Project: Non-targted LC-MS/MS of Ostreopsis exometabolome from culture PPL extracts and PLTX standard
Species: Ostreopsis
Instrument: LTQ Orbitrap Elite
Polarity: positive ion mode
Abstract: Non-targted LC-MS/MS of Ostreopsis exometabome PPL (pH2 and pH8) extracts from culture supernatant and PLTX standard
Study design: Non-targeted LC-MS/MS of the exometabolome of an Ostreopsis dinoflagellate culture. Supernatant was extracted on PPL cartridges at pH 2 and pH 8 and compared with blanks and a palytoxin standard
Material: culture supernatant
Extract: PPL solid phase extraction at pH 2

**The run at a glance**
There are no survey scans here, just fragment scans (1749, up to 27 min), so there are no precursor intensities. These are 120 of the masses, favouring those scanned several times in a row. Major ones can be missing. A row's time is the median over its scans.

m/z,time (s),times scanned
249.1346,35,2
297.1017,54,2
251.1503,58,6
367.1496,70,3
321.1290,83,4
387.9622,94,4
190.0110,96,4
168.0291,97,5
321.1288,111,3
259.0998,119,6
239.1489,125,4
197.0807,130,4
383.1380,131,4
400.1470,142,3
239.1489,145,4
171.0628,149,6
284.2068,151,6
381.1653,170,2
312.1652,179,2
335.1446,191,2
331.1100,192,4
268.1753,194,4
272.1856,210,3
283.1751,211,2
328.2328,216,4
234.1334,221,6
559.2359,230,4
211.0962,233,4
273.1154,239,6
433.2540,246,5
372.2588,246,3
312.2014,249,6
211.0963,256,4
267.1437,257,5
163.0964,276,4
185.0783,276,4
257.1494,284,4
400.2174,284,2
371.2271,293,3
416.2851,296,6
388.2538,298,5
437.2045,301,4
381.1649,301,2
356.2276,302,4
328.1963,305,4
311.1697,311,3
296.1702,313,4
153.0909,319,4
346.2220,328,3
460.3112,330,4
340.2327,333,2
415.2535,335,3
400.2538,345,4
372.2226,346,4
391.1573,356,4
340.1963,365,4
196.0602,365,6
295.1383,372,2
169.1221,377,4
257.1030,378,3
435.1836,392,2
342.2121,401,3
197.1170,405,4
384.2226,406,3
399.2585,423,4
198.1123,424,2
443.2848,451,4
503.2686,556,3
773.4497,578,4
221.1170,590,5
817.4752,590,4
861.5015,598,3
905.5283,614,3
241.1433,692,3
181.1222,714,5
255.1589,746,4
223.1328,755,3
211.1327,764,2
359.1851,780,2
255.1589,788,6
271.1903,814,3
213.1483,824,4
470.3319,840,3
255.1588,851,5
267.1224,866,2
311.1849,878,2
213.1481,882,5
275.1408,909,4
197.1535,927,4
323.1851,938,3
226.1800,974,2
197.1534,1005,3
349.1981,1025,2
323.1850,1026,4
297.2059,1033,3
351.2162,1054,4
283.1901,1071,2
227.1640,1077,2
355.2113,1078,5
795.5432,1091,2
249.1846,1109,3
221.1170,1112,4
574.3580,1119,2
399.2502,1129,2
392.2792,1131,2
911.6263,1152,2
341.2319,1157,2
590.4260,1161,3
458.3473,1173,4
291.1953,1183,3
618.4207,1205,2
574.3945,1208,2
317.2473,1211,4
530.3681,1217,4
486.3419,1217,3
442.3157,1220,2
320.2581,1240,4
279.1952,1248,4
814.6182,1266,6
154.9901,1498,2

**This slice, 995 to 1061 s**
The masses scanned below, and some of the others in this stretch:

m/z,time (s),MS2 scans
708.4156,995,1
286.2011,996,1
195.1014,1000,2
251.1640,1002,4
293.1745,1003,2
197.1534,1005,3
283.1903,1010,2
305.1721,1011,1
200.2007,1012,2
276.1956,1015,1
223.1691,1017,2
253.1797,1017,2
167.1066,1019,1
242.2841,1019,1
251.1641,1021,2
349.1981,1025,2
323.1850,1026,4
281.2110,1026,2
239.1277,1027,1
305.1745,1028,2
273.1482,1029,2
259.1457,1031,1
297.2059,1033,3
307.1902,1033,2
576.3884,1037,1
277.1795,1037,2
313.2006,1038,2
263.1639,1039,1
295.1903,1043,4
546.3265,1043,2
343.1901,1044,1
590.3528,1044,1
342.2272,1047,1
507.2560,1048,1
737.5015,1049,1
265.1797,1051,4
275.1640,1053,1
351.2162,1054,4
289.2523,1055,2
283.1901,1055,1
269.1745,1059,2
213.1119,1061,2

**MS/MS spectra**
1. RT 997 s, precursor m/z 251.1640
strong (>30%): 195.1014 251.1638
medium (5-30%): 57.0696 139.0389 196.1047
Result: Ion formula C15H23O3+; adduct and structure open. Confidence 1.00. Class: Benzene and substituted derivatives.

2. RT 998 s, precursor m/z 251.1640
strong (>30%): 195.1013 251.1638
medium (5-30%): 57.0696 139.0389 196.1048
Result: Ion formula C15H23O3+; adduct and structure open. Confidence 1.00. Class: Benzene and substituted derivatives.

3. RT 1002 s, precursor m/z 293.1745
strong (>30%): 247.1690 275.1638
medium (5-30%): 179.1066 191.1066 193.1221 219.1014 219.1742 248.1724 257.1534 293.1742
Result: Ion C17H25O4+, likely [M+H]+ of C17H24O4; structure open. Confidence 0.85.

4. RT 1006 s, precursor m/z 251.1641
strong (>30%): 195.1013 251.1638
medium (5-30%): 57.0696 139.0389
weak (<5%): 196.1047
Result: Precursor loses C4H8 to 195.1013. Tentatively 3,5-Di-Tert-Butyl-4-Hydroxybenzoic Acid, CC(C)(C)c1cc(C(=O)O)cc(C(C)(C)C)c1O or a related isomer (C15H22O3, [M+H]+). Confidence 0.57. Class: Benzene and substituted derivatives.
Structure candidates for C15H22O3 [M+H]+, most likely first: 3,5-Di-Tert-Butyl-4-Hydroxybenzoic Acid, CC(C)(C)c1cc(C(=O)O)cc(C(C)(C)C)c1O 0.28 | not listed 0.72

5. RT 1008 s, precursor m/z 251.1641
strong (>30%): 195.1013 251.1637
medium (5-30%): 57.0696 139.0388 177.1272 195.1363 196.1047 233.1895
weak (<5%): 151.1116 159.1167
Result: Precursor loses C4H8 to 195.1013. Tentatively 3,5-Di-Tert-Butyl-4-Hydroxybenzoic Acid, CC(C)(C)c1cc(C(=O)O)cc(C(C)(C)C)c1O or a related isomer (C15H22O3, [M+H]+). Confidence 0.55. Class: Benzene and substituted derivatives.
Structure candidates for C15H22O3 [M+H]+, most likely first: 3,5-Di-Tert-Butyl-4-Hydroxybenzoic Acid, CC(C)(C)c1cc(C(=O)O)cc(C(C)(C)C)c1O 0.27 | not listed 0.73

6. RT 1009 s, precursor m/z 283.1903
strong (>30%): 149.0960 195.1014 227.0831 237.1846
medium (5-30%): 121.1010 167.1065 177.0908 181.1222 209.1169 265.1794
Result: Precursor loses CH2O2 to 237.1846. Ion C16H27O4+, likely [M+H]+ of C16H26O4; structure open. Confidence 0.96.

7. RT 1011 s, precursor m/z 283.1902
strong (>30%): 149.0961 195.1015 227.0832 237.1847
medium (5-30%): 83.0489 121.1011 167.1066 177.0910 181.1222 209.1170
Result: Precursor loses CH2O2 to 237.1847. Ion C16H27O4+, likely [M+H]+ of C16H26O4; structure open. Confidence 0.96.

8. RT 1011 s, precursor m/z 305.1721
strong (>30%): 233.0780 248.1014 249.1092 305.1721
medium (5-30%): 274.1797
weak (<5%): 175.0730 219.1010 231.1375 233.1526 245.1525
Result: Elutes with scan 6, and together they fit one molecule, C16H26O4, as [M+H]+ there and [M+Na]+ here. That would make the ion C16H26NaO4+.

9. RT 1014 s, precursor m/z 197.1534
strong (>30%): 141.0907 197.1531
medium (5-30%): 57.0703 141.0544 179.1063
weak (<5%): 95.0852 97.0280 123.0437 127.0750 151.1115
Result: Precursor loses C4H8 to 141.0907. Ion C12H21O2+, likely [M+H]+ of C12H20O2; structure open. Confidence 0.88.

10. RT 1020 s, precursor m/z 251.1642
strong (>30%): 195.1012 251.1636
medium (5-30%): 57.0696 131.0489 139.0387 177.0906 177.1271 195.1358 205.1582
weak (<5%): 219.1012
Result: Precursor loses C4H8 to 195.1012. Tentatively 3,5-Di-Tert-Butyl-4-Hydroxybenzoic Acid, CC(C)(C)c1cc(C(=O)O)cc(C(C)(C)C)c1O or a related isomer (C15H22O3, [M+H]+). Confidence 0.52. Class: Benzene and substituted derivatives.
Structure candidates for C15H22O3 [M+H]+, most likely first: 3,5-Di-Tert-Butyl-4-Hydroxybenzoic Acid, CC(C)(C)c1cc(C(=O)O)cc(C(C)(C)C)c1O 0.13 | not listed 0.87

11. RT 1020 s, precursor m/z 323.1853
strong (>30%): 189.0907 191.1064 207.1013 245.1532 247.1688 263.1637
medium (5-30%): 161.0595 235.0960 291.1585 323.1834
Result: Precursor loses CH4O to 291.1585, C2H4O2 to 263.1637. Ion C18H27O5+, likely [M+H]+ of C18H26O5; structure open. Confidence 0.88.

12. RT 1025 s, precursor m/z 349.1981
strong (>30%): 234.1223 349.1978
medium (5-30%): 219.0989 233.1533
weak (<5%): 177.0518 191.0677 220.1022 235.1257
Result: Ion formula probably C18H30NaO5+. This ion alone may not settle the call. Confidence 0.90.

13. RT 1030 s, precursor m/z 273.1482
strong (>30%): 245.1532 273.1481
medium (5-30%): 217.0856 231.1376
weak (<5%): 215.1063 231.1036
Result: Ion formula C17H21O3+; adduct and structure open. Confidence 1.00.

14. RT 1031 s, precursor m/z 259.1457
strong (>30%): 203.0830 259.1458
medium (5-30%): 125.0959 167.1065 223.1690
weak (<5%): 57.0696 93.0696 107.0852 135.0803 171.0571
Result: Precursor loses HCl to 223.1690, C4H8 to 203.0830. Low-mass fragments fit 167.1065 C10H15O2+, 125.0959 C8H13O+. Formula candidates: C13H24O3P+ 0.38; C14H24ClO2+ 0.08.

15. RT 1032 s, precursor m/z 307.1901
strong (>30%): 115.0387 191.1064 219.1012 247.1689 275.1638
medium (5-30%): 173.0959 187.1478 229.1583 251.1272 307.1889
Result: Ion formula C18H27O4+; adduct and structure open. Confidence 0.99.

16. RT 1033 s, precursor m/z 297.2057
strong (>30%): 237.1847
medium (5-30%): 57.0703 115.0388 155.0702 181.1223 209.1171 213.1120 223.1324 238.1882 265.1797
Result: Ion formula C17H29O4+; adduct and structure open. Confidence 0.95.

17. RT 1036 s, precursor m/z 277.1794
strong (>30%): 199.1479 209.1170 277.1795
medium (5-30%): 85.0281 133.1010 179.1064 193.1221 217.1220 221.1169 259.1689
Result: Ion formula C17H25O3+; adduct and structure open. Confidence 1.00.

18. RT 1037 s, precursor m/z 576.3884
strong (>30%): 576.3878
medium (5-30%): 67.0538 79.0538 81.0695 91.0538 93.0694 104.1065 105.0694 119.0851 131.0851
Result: Ion formula C33H54NO7+; adduct and structure open. Confidence 0.99.

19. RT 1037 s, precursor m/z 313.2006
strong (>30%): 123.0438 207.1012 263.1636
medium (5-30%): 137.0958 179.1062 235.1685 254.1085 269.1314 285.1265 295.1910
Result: Ion C17H29O5+, likely [M+H]+ of C17H28O5; structure open. Confidence 0.79.

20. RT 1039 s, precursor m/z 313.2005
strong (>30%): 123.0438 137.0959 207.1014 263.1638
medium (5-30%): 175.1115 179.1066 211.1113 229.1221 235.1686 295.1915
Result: Ion C17H29O5+, likely [M+H]+ of C17H28O5; structure open. Confidence 0.79.

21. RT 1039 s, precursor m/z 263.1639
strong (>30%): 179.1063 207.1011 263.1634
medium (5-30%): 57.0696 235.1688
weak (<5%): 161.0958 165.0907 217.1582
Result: Ion formula C16H23O3+; adduct and structure open. Confidence 0.99.

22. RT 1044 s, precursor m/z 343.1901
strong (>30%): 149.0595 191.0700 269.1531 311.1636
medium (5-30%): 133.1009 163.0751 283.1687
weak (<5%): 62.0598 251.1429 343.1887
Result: Ion formula C21H27O4+; adduct and structure open. Confidence 0.99.

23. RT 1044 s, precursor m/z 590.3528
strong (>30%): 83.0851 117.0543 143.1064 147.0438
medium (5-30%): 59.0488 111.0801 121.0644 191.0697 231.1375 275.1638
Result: Ion formula probably C29H52NO11+. Confidence 0.56.

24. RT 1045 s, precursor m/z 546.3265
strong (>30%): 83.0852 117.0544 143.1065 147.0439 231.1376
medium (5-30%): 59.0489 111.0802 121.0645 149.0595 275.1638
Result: Ion C27H48NO10+, likely [M+NH4]+ of C27H44O10; structure open. Confidence 0.96.

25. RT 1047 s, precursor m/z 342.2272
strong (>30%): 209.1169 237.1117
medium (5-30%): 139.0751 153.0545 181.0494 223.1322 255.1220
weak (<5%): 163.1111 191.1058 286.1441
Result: Ion C18H32NO5+, likely [M+NH4]+ of C18H28O5; structure open. Confidence 0.81.

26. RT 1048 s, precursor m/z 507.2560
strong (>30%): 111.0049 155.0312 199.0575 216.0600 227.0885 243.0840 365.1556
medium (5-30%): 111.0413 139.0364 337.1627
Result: Ion formula probably C25H40NaO9+. Confidence 0.64.

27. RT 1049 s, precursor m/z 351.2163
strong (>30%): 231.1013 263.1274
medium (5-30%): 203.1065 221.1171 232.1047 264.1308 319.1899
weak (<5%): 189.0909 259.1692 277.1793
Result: Precursor loses CH4O to 319.1899. Ion C20H31O5+, likely [M+H]+ of C20H30O5; structure open. Confidence 0.90.

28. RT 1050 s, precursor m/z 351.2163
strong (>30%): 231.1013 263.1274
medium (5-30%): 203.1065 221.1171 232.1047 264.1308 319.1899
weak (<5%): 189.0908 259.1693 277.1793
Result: Precursor loses CH4O to 319.1899. Ion C20H31O5+, likely [M+H]+ of C20H30O5; structure open. Confidence 0.90.

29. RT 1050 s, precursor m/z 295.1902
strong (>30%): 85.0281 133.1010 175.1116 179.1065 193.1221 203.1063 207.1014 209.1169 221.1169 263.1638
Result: Precursor loses CH4O to 263.1638. Ion formula C17H27O4+; adduct and structure open. This scan alone may not settle the call. Confidence 0.97.

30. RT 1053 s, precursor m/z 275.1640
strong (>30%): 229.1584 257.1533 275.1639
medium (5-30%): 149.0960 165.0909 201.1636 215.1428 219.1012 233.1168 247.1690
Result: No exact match. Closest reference: Terrecyclic Acid, C=C1C(=O)CC2C3CCC(C(=O)O)C12CC3(C)C ([M+H]+ 249.1485), shifted by +26.0157 (+C2H2). 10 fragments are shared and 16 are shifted. So [M+H]+ of C17H22O3. Treat the relationship as a lead only.

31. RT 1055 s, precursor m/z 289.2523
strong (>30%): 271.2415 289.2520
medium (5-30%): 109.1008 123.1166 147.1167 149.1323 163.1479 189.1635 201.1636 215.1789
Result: Ion formula C20H33O+; adduct and structure open. Confidence 1.00. Class: Prenol lipids.

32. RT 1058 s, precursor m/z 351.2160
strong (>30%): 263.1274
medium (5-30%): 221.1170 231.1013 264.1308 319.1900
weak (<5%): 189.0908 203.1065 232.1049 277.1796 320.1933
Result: Precursor loses CH4O to 319.1900. Ion C20H31O5+, likely [M+H]+ of C20H30O5; structure open. Confidence 0.90.

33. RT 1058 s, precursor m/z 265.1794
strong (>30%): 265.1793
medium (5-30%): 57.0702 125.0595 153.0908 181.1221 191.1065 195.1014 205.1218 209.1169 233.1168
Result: Ion formula C16H25O3+; adduct and structure open. Confidence 1.00.

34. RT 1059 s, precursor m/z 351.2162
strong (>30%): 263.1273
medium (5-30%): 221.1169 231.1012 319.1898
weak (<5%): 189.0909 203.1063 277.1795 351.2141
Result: Precursor loses CH4O to 319.1898. Ion C20H31O5+, likely [M+H]+ of C20H30O5; structure open. Confidence 0.90.

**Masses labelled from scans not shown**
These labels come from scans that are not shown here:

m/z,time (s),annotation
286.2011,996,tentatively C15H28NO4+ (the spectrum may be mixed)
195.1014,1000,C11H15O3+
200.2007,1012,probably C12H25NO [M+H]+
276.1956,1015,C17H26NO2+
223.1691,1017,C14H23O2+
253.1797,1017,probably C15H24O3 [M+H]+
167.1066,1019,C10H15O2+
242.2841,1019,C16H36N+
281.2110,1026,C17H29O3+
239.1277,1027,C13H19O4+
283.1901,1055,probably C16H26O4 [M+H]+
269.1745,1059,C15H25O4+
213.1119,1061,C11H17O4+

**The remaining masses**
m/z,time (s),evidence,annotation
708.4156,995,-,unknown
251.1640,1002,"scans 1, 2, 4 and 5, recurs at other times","tentatively 3,5-Di-Tert-Butyl-4-Hydroxybenzoic Acid or an isomer, C15H22O3 [M+H]+, usually a lab contaminant (perhaps background, or a peak's tail)"
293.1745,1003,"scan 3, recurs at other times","probably C17H24O4 [M+H]+ (perhaps background, or a peak's tail)"
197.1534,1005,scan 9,probably C12H20O2 [M+H]+
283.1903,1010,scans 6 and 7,probably C16H26O4 [M+H]+
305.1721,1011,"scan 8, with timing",probably [M+Na]+ of the molecule that gives 283.1903 (C16H26O4)
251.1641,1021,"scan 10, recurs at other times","tentatively 3,5-Di-Tert-Butyl-4-Hydroxybenzoic Acid or an isomer, C15H22O3 [M+H]+, usually a lab contaminant (perhaps background, or a peak's tail)"
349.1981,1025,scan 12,tentatively C18H30NaO5+
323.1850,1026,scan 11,probably C18H26O5 [M+H]+
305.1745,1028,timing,probably [M+H-H2O]+ of the molecule that gives 323.1850 (C18H26O5)
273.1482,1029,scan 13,C17H21O3+
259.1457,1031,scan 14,unknown
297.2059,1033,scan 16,C17H29O4+
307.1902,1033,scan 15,C18H27O4+
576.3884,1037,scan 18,C33H54NO7+
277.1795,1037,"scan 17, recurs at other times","C17H25O3+ (perhaps background, or a peak's tail)"
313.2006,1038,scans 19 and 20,probably C17H28O5 [M+H]+
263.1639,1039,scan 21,C16H23O3+
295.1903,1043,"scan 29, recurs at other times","probably C17H27O4+ (perhaps background, or a peak's tail)"
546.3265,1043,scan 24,probably C27H44O10 [M+NH4]+
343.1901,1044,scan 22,C21H27O4+
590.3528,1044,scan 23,tentatively C29H52NO11+
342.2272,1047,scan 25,probably C18H28O5 [M+NH4]+
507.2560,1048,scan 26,tentatively C25H40NaO9+
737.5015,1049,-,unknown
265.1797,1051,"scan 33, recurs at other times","C16H25O3+ (perhaps background, or a peak's tail)"
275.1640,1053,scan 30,probably C17H22O3 [M+H]+
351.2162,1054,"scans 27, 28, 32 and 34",probably C20H30O5 [M+H]+
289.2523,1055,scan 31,C20H33O+

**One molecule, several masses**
- At 1010 s, 2 masses probably come from one molecule, C16H26O4: 283.1903 [M+H]+ and 305.1721 [M+Na]+.
- At 1026 s, 2 masses probably come from one molecule, C18H26O5: 323.1850 [M+H]+ and 305.1745 [M+H-H2O]+.